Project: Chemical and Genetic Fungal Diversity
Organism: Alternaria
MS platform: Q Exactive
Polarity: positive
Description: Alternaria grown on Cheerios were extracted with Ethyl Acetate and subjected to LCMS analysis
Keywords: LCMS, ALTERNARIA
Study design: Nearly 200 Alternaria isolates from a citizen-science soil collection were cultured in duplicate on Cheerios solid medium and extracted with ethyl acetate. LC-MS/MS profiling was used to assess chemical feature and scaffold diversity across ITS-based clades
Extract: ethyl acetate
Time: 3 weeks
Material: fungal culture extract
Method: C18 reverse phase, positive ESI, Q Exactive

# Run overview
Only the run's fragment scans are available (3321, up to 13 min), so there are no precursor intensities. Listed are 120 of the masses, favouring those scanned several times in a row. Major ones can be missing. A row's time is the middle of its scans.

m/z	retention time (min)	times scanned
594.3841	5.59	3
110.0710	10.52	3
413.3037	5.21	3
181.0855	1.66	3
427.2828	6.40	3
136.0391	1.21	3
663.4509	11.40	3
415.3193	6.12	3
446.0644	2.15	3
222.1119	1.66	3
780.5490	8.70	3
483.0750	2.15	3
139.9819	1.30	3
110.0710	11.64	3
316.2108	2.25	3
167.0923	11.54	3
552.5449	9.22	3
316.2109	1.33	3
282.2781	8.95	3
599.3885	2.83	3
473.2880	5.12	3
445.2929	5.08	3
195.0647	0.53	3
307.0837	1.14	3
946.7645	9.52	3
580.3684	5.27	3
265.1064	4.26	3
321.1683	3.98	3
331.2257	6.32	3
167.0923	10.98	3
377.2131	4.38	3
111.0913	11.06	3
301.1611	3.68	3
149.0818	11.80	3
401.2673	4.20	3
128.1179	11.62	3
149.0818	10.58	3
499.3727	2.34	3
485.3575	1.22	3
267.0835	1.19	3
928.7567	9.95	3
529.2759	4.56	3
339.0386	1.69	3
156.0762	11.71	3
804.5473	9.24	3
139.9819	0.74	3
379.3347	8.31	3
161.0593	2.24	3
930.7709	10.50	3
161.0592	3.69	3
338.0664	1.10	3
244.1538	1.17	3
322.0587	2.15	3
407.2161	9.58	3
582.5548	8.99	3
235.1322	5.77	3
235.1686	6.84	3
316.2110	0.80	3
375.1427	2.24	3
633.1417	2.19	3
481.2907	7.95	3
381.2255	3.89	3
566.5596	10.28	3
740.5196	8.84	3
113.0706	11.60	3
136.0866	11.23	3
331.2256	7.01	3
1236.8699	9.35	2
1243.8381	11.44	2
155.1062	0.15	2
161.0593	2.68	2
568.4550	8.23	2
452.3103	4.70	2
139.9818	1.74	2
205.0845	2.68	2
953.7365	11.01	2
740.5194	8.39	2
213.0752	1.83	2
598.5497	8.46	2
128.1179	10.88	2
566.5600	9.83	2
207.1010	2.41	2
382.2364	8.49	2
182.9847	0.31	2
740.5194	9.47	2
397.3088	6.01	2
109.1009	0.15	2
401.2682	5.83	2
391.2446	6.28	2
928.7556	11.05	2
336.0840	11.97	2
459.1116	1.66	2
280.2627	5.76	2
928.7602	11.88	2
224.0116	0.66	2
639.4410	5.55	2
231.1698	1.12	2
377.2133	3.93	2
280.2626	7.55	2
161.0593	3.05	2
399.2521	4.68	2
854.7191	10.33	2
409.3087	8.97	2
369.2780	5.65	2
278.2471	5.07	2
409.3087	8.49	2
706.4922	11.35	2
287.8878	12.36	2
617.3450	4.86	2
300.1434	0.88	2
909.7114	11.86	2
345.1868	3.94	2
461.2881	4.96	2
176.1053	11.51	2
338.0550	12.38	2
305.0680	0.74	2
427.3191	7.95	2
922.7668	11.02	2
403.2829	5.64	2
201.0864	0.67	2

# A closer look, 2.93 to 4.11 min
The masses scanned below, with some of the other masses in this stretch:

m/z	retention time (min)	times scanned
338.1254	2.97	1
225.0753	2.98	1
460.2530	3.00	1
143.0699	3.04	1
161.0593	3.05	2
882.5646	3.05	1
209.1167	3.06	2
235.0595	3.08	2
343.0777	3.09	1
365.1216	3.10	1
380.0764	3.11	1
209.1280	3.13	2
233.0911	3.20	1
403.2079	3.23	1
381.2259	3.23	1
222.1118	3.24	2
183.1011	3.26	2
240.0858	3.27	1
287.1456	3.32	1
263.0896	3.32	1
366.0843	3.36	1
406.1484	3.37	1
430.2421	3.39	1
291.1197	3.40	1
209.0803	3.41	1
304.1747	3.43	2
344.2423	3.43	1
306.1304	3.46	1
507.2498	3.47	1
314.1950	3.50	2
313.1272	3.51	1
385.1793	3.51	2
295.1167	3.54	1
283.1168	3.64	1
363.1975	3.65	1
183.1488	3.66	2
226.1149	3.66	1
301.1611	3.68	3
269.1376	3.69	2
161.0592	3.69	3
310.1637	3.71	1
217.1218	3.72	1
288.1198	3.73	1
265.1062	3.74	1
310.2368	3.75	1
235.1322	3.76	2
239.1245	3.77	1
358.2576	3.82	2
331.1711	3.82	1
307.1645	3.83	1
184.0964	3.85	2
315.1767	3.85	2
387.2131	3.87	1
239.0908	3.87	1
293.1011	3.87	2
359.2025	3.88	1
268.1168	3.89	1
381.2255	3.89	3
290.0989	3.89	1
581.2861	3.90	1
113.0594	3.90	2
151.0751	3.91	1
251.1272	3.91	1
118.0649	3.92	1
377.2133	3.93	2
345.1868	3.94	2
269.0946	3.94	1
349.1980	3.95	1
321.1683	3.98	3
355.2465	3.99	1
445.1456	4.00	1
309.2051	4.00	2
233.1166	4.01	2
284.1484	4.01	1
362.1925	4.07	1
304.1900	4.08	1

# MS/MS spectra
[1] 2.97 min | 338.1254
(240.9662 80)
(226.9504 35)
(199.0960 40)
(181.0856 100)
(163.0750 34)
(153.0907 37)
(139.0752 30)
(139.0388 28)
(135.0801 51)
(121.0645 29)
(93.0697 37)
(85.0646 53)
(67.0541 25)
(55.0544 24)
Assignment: Ion C13H24NO7S+, likely [M+NH4]+ of C13H20O7S; structure open.
Annotated peaks: 55.0544 = C4H7+ | 67.0541 = C5H7+ | 85.0646 = C5H9O+ | 93.0697 = C7H9+ | 121.0645 = C8H9O+ | 135.0801 = C9H11O+ | 139.0388 = C7H7O3+ | 139.0752 = C8H11O2+ | 153.0907 = C9H13O2+ | 163.0750 = C10H11O2+ | 181.0856 = C10H13O3+ | 199.0960 = C10H15O4+

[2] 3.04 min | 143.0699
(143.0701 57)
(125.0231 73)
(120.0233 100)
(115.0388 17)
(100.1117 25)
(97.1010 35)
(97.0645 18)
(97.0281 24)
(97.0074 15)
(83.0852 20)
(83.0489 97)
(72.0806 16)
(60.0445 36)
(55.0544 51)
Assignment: The ion is C7H11O3+.

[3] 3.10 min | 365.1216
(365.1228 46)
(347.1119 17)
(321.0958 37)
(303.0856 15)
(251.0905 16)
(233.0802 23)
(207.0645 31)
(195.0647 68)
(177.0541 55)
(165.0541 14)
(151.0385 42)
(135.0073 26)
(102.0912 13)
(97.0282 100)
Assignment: Best ion formula, uncertain: C18H21O8+.
Annotated peaks: 97.0282 = C5H5O2+ | 151.0385 = C8H7O3+ | 165.0541 = C9H9O3+ | 177.0541 = C10H9O3+ | 195.0647 = C10H11O4+ | 207.0645 = C11H11O4+ | 233.0802 = C13H13O4+ | 251.0905 = C13H15O5+ | 303.0856 = C16H15O6+ | 321.0958 = C16H17O7+ | 347.1119 = C18H19O7+ | 365.1228 = precursor

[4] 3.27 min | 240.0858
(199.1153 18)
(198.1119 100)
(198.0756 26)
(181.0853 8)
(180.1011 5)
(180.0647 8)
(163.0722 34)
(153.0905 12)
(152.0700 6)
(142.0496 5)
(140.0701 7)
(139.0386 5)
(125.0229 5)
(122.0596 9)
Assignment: Ion C11H14NO5+, likely [M+H]+ of C11H13NO5; structure open. Much of the strong signal is not assigned to this ion.

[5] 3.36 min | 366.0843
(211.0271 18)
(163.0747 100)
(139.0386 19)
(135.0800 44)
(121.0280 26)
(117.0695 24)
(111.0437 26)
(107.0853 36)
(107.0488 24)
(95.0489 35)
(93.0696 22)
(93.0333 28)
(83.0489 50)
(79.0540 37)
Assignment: Fragments with one fitting formula: 139.0386 C7H7O3+, 135.0800 C9H11O+, 117.0695 C9H9+, 111.0437 C6H7O2+, 107.0853 C8H11+, 107.0488 C7H7O+, 95.0489 C6H7O+, 93.0696 C7H9+, 93.0333 C6H5O+, 83.0489 C5H7O+, 79.0540 C6H7+. No confident formula. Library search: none.

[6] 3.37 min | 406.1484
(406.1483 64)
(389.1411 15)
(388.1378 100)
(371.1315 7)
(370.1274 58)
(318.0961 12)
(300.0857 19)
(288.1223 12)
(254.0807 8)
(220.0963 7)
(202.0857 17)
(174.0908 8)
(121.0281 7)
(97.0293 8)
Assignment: Ion C20H24NO8+, likely [M+H]+ of C20H23NO8; structure open.
Annotated peaks: 121.0281 = C7H5O2+ | 174.0908 = C11H12NO+ | 202.0857 = C12H12NO2+ | 220.0963 = C12H14NO3+ | 254.0807 = C15H12NO3+ | 288.1223 = C16H18NO4+ | 300.0857 = C16H14NO5+ | 318.0961 = C16H16NO6+ | 370.1274 = C20H20NO6+ | 388.1378 = C20H22NO7+ | 406.1483 = precursor

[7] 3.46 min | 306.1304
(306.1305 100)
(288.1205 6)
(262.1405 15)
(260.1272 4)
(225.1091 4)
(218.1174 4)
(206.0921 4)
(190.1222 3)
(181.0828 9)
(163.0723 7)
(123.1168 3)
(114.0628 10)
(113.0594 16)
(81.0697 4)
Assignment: Ion C14H21NNaO5+, likely [M+Na]+ of C14H21NO5; structure open.
Annotated peaks: 81.0697 = C6H9+ | 113.0594 = C6H9O2+ | 123.1168 = C9H15+ | 163.0723 = C8H12NaO2+ | 181.0828 = C8H14NaO3+ | 190.1222 = C12H16NO+ | 218.1174 = C13H16NO2+ | 225.1091 = C10H18NaO4+ | 262.1405 = C13H21NNaO3+ | 288.1205 = C14H19NNaO4+ | 306.1305 = precursor

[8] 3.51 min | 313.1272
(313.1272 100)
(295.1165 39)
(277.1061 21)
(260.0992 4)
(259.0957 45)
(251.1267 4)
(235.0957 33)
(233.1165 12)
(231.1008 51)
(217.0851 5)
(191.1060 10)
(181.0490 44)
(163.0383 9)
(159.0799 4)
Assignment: Ion C15H21O7+, likely [M+H]+ of C15H20O7; structure open.
Annotated peaks: 159.0799 = C11H11O+ | 163.0383 = C9H7O3+ | 181.0490 = C9H9O4+ | 191.1060 = C12H15O2+ | 217.0851 = C13H13O3+ | 231.1008 = C14H15O3+ | 233.1165 = C14H17O3+ | 235.0957 = C13H15O4+ | 251.1267 = C14H19O4+ | 259.0957 = C15H15O4+ | 277.1061 = C15H17O5+ | 295.1165 = C15H19O6+ | 313.1272 = precursor

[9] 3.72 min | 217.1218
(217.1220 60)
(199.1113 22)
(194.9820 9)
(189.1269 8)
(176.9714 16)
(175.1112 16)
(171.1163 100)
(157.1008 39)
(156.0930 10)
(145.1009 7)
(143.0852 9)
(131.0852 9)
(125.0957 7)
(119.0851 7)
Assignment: The ion is C14H17O2+.
Annotated peaks: 119.0851 = C9H11+ | 125.0957 = C8H13O+ | 131.0852 = C10H11+ | 143.0852 = C11H11+ | 145.1009 = C11H13+ | 157.1008 = C12H13+ | 171.1163 = C13H15+ | 175.1112 = C12H15O+ | 189.1269 = C13H17O+ | 199.1113 = C14H15O+ | 217.1220 = precursor

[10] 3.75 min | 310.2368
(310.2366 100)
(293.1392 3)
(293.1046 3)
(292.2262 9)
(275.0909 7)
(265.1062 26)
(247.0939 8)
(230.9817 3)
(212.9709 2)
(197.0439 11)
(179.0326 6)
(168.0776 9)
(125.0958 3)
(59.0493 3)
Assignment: Best ion formula, uncertain: C18H32NO3+.

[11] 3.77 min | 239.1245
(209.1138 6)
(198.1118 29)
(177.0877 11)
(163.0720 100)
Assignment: The ion is C11H20NaO4+. Another ion of the same compound would help confirm this.
Annotated peaks: 163.0720 = C8H12NaO2+ | 177.0877 = C9H14NaO2+ | 209.1138 = C10H18NaO3+

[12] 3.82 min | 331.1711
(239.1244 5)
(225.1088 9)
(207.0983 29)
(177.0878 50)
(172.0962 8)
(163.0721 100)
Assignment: Best ion formula, uncertain: C12H23N6O5+.
Ranked candidates: COCN(COC)c1nc(NC=O)nc(N(COC)COC)n1 as [M+H]+ 0.08 | COCN(CO)c1nc(N(CO)COC)nc(N(CO)COC)n1 as [M+H-H2O]+ 0.06 | COCN(CO)c1nc(N(CO)CO)nc(N(COC)COC)n1 as [M+H-H2O]+ 0.03 | none of these 0.83
Annotated peaks: 163.0721 = C6H7N6+ | 172.0962 = C8H14NO3+ | 177.0878 = C7H9N6+ | 225.1088 = C8H13N6O2+ | 239.1244 = C9H15N6O2+

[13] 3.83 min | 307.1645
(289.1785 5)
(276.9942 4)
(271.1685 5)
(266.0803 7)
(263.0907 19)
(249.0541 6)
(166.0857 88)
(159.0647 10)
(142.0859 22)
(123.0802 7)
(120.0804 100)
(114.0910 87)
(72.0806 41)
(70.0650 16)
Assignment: [M+H]+ of C16H22N2O4; a weak lead is Acetyl-valyl-phenylalanine, CC(=O)NC(C(=O)NC(Cc1ccccc1)C(=O)O)C(C)C or something close to it. Class: Carboxylic acids and derivatives.
Annotated peaks: 70.0650 = C4H8N+ | 72.0806 = C4H10N+ | 114.0910 = C6H12NO+ | 120.0804 = C8H10N+ | 123.0802 = C8H11O+ | 142.0859 = C7H12NO2+ | 159.0647 = C7H11O4+ | 166.0857 = C9H12NO2+

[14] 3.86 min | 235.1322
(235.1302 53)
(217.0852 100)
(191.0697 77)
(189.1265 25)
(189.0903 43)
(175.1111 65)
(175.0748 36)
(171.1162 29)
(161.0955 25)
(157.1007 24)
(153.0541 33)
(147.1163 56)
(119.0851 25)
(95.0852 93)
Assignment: Ion C14H19O3+, likely [M+H]+ of C14H18O3; structure open.
Ranked candidates for C14H18O3 [M+H]+: 4-(6,6-dimethyl-2-bicyclo[3.1.1]hept-2-enyl)oxane-2,6-dione, CC1(C)C2CC=C(C3CC(=O)OC(=O)C3)C1C2 0.06 | CC1CCC=C2CC3(CC21C)C(=O)COC3=O 0.04 | CC1(C)C2CC=C(CC3CC(=O)OC3=O)C1C2 0.03 | CC=CC=CC=C(C)C1OC(=O)CC(=O)C1C 0.03 | none of these 0.84
Annotated peaks: 95.0852 = C7H11+ | 119.0851 = C9H11+ | 147.1163 = C11H15+ | 153.0541 = C8H9O3+ | 157.1007 = C12H13+ | 161.0955 = C11H13O+ | 171.1162 = C13H15+ | 175.0748 = C11H11O2+ | 175.1111 = C12H15O+ | 189.0903 = C12H13O2+ | 189.1265 = C13H17O+ | 191.0697 = C11H11O3+ | 235.1302 = precursor

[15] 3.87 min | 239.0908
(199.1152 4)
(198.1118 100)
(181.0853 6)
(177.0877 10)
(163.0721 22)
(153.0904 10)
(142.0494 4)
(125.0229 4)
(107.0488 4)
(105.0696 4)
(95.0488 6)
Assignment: Ion C12H15O5+, likely [M+H]+ of C12H14O5; structure open. Much of the strong signal is not assigned to this ion.

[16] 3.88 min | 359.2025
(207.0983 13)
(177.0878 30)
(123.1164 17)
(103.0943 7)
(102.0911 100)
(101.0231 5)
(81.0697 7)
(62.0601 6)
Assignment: Best ion formula, uncertain: C14H27N6O5+.
Annotated peaks: 62.0601 = C2H8NO+ | 81.0697 = C6H9+ | 101.0231 = C4H5O3+ | 102.0911 = C5H12NO+ | 123.1164 = C9H15+ | 177.0878 = C7H9N6+

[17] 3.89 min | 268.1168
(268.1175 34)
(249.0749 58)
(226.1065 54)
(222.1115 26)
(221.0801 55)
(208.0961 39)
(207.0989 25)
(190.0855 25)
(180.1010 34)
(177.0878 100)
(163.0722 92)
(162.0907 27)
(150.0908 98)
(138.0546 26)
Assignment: Ion C13H18NO5+, likely [M+H]+ of C13H17NO5; structure open. A better scan would help confirm this.
Ranked candidates for C13H17NO5 [M+H]+: CC(=O)OCc1ccc(C=O)n1CCCCC(=O)O (in silico) 0.08 | CC(=O)OCC(=O)c1cccn1CC(C)OC(C)=O 0.03 | none of these 0.89
Annotated peaks: 138.0546 = C7H8NO2+ | 150.0908 = C9H12NO+ | 162.0907 = C10H12NO+ | 180.1010 = C10H14NO2+ | 190.0855 = C11H12NO2+ | 208.0961 = C11H14NO3+ | 221.0801 = C12H13O4+ | 222.1115 = C12H16NO3+ | 226.1065 = C11H16NO4+ | 268.1175 = precursor

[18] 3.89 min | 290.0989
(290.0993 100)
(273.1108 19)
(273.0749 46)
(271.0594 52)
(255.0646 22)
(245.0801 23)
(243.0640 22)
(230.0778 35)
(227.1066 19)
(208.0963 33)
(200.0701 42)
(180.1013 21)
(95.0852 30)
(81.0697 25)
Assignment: Comes out with scan 17, and the two masses fit one molecule, C13H17NO5, as [M+H]+ there and [M+Na]+ here. So this ion is probably C13H17NNaO5+.
Annotated peaks: 81.0697 = C6H9+ | 95.0852 = C7H11+ | 180.1013 = C10H14NO2+ | 200.0701 = C12H10NO2+ | 208.0963 = C11H14NO3+ | 230.0778 = C11H13NNaO3+ | 290.0993 = precursor

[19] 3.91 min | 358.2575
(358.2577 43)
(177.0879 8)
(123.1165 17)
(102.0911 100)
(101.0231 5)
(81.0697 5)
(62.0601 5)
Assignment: Best ion formula, uncertain: C19H36NO5+.
Ranked candidates for C19H35NO5 [M+H]+: CCCCOC(=O)CCC(=O)OC1CC(C)(C)N(CCO)C(C)(C)C1 (in silico) 0.12 | none of these 0.88
Annotated peaks: 62.0601 = C2H8NO+ | 81.0697 = C6H9+ | 101.0231 = C4H5O3+ | 102.0911 = C5H12NO+ | 123.1165 = C9H15+ | 358.2577 = precursor

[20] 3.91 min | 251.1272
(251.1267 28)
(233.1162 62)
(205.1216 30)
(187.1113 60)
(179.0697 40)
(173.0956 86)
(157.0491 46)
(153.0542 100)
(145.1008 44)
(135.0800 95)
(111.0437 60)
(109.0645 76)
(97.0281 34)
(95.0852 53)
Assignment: The ion is C14H19O4+.
Annotated peaks: 95.0852 = C7H11+ | 97.0281 = C5H5O2+ | 109.0645 = C7H9O+ | 111.0437 = C6H7O2+ | 135.0800 = C9H11O+ | 145.1008 = C11H13+ | 153.0542 = C8H9O3+ | 157.0491 = C7H9O4+ | 173.0956 = C12H13O+ | 179.0697 = C10H11O3+ | 187.1113 = C13H15O+ | 205.1216 = C13H17O2+ | 233.1162 = C14H17O3+ | 251.1267 = precursor

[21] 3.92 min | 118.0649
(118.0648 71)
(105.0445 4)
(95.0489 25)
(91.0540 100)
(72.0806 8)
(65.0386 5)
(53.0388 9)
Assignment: The ion is C8H8N+.
Annotated peaks: 53.0388 = C4H5+ | 65.0386 = C5H5+ | 91.0540 = C7H7+ | 118.0648 = precursor

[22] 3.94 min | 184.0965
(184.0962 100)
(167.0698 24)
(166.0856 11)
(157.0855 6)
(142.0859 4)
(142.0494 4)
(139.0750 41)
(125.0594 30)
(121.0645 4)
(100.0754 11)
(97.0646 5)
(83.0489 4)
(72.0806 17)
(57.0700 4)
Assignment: Ion C9H14NO3+, likely [M+H]+ of C9H13NO3; structure open.
Ranked candidates for C9H13NO3 [M+H]+: 3-Aipta, CC(=O)C1=C(O)C(C(C)C)NC1=O 0.25 | 5-ethyl-3-(1-hydroxyethylidene)piperidine-2,4-dione, CCC1CNC(=O)C(=C(C)O)C1=O 0.09 | none of these 0.66
Annotated peaks: 57.0700 = C4H9+ | 72.0806 = C4H10N+ | 83.0489 = C5H7O+ | 97.0646 = C6H9O+ | 100.0754 = C5H10NO+ | 121.0645 = C8H9O+ | 125.0594 = C7H9O2+ | 139.0750 = C8H11O2+ | 142.0494 = C6H8NO3+ | 142.0859 = C7H12NO2+ | 157.0855 = C8H13O3+ | 166.0856 = C9H12NO2+ | 167.0698 = C9H11O3+ | 184.0962 = precursor

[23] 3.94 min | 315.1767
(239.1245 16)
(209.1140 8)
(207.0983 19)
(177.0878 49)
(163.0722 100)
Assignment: Best ion formula, uncertain: C12H23N6O4+. Another ion of the same compound would help confirm this.
Annotated peaks: 163.0722 = C6H7N6+ | 209.1140 = C8H13N6O+ | 239.1245 = C9H15N6O2+

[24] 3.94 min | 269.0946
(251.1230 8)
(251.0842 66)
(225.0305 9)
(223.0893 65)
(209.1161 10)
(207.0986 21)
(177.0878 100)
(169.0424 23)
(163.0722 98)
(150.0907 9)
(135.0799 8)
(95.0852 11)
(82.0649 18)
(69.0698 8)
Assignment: Ion C12H17N2O3S+, likely [M+H]+ of C12H16N2O3S; structure open. Much of the strong signal is not assigned to this ion.

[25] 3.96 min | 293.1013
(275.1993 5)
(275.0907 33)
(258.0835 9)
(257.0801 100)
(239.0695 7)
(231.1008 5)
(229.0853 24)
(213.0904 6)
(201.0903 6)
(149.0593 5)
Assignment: [M+H]+ of C15H16O6. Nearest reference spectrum Altenuene, COc1cc(O)c2c(c1)C1=CC(O)C(O)CC1(C)OC2=O; the fit is partial, so an isomer is as likely. Compound class: Benzopyrans.
Annotated peaks: 201.0903 = C13H13O2+ | 213.0904 = C14H13O2+ | 229.0853 = C14H13O3+ | 231.1008 = C14H15O3+ | 239.0695 = C15H11O3+ | 257.0801 = C15H13O4+ | 275.0907 = C15H15O5+

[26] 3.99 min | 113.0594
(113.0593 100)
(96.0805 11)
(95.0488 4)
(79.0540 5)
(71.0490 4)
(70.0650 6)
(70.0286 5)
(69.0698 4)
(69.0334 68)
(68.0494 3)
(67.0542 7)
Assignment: Tentatively (Hydroxyethyl)methacrylate, C=C(C)C(=O)OCCO (C6H10O3, [M+H-H2O]+).
Ranked candidates for C6H10O3 [M+H-H2O]+: (Hydroxyethyl)methacrylate, C=C(C)C(=O)OCCO 0.67 | none of these 0.33
Annotated peaks: 67.0542 = C5H7+ | 69.0334 = C4H5O+ | 69.0698 = C5H9+ | 71.0490 = C4H7O+ | 95.0488 = C6H7O+ | 113.0593 = precursor

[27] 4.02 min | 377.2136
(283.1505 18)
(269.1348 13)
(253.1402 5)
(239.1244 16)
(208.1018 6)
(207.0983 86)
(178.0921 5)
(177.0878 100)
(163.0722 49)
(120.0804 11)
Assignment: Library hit: COCN(CO)c1nc(N(COC)COC)nc(N(COC)COC)n1; C14H28N6O6; [M+H]+.
Annotated peaks: 163.0722 = C6H7N6+ | 177.0878 = C7H9N6+ | 207.0983 = C8H11N6O+ | 283.1505 = C11H19N6O3+

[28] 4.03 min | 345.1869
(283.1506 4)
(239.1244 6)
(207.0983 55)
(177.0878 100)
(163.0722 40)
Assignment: The ion is C13H25N6O5+. Another ion of the same compound would help confirm this.
Annotated peaks: 163.0722 = C6H7N6+ | 177.0878 = C7H9N6+ | 239.1244 = C9H15N6O2+ | 283.1506 = C11H19N6O3+

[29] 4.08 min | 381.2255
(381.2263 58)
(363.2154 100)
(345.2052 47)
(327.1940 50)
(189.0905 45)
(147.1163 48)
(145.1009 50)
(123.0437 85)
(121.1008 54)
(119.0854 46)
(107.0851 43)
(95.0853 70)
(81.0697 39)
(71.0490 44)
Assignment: The ion is C21H33O6+. Class: Prenol lipids.
Annotated peaks: 71.0490 = C4H7O+ | 81.0697 = C6H9+ | 95.0853 = C7H11+ | 107.0851 = C8H11+ | 119.0854 = C9H11+ | 123.0437 = C7H7O2+ | 145.1009 = C11H13+ | 147.1163 = C11H15+ | 189.0905 = C12H13O2+ | 327.1940 = C21H27O3+ | 345.2052 = C21H29O4+ | 363.2154 = C21H31O5+ | 381.2263 = precursor

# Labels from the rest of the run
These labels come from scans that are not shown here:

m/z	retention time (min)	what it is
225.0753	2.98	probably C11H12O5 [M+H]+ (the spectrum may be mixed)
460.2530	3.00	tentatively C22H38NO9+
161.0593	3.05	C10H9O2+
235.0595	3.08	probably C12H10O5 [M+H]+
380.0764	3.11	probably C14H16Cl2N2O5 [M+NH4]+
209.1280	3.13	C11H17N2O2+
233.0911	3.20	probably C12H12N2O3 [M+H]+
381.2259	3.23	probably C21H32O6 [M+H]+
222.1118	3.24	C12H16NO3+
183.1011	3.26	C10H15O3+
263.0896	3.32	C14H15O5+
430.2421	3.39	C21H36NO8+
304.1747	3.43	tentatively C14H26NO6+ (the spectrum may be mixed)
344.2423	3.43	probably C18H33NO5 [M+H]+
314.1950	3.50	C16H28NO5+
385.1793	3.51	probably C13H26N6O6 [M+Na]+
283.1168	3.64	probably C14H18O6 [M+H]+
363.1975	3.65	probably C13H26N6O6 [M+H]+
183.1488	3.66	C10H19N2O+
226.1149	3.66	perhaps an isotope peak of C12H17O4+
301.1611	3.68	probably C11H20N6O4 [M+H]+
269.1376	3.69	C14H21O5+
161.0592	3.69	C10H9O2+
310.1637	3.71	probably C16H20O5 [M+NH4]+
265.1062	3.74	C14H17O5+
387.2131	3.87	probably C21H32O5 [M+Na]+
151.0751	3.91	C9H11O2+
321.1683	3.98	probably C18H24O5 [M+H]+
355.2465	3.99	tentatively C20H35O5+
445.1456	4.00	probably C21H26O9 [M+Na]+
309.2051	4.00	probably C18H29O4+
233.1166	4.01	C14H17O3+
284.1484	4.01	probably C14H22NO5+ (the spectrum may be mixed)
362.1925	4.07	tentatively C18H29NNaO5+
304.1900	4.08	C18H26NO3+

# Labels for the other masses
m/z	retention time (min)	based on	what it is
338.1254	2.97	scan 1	probably C13H20O7S [M+NH4]+
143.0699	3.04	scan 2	probably C7H11O3+
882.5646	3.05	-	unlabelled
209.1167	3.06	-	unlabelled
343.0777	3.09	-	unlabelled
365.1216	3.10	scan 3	tentatively C18H21O8+
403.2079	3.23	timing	probably [M+Na]+ of the molecule that gives 381.2259 (C21H32O6)
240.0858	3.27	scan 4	probably C11H13NO5 [M+H]+ (the spectrum may be mixed)
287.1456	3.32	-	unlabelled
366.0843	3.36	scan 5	unlabelled
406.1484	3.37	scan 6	probably C20H23NO8 [M+H]+
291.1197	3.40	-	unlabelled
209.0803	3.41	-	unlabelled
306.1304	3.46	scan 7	probably C14H21NO5 [M+Na]+
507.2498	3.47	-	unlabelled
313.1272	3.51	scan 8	probably C15H20O7 [M+H]+
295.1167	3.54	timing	probably [M+H-H2O]+ of the molecule that gives 313.1272 (C15H20O7)
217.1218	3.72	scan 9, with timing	probably [M+H-H2O]+ of the molecule that gives 235.1322 (C14H18O3)
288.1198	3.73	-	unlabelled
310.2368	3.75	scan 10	tentatively C18H32NO3+
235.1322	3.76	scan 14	probably C14H18O3 [M+H]+
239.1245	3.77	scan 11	probably C11H20NaO4+
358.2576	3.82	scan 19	tentatively C19H36NO5+
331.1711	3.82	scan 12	tentatively C12H23N6O5+
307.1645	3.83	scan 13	tentatively Acetyl-valyl-phenylalanine or an isomer, C16H22N2O4 [M+H]+
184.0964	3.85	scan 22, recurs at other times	probably C9H13NO3 [M+H]+ (perhaps background, or a peak's tail)
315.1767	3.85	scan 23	tentatively C12H23N6O4+
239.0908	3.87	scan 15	probably C12H14O5 [M+H]+ (the spectrum may be mixed)
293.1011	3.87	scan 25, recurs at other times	tentatively Altenuene or an isomer, C15H16O6 [M+H]+ (perhaps background, or a peak's tail)
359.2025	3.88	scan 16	tentatively C14H27N6O5+
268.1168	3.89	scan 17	probably C13H17NO5 [M+H]+
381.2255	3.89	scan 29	C21H33O6+
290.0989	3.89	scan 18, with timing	probably [M+Na]+ of the molecule that gives 268.1168 (C13H17NO5)
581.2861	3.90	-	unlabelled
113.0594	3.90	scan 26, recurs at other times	tentatively (Hydroxyethyl)methacrylate, C6H10O3 [M+H-H2O]+, usually a lab contaminant (perhaps background, or a peak's tail)
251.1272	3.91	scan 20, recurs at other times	C14H19O4+ (perhaps background, or a peak's tail)
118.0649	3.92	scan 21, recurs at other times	C8H8N+ (perhaps background, or a peak's tail)
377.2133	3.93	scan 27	putatively COCN(CO)c1nc(N(COC)COC)nc(N(COC)COC)n1, C14H28N6O6 [M+H]+, usually a lab contaminant
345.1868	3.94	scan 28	probably C13H25N6O5+
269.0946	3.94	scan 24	probably C12H16N2O3S [M+H]+ (the spectrum may be mixed)
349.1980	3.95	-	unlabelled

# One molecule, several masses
- At 3.23 min, 2 masses probably come from one molecule, C21H32O6: 381.2259 [M+H]+ and 403.2079 [M+Na]+.
- At 3.51 min, 2 masses probably come from one molecule, C15H20O7: 313.1272 [M+H]+ and 295.1167 [M+H-H2O]+.
- At 3.76 min, 2 masses probably come from one molecule, C14H18O3: 235.1322 [M+H]+ and 217.1218 [M+H-H2O]+.
- At 3.89 min, 2 masses probably come from one molecule, C13H17NO5: 268.1168 [M+H]+ and 290.0989 [M+Na]+.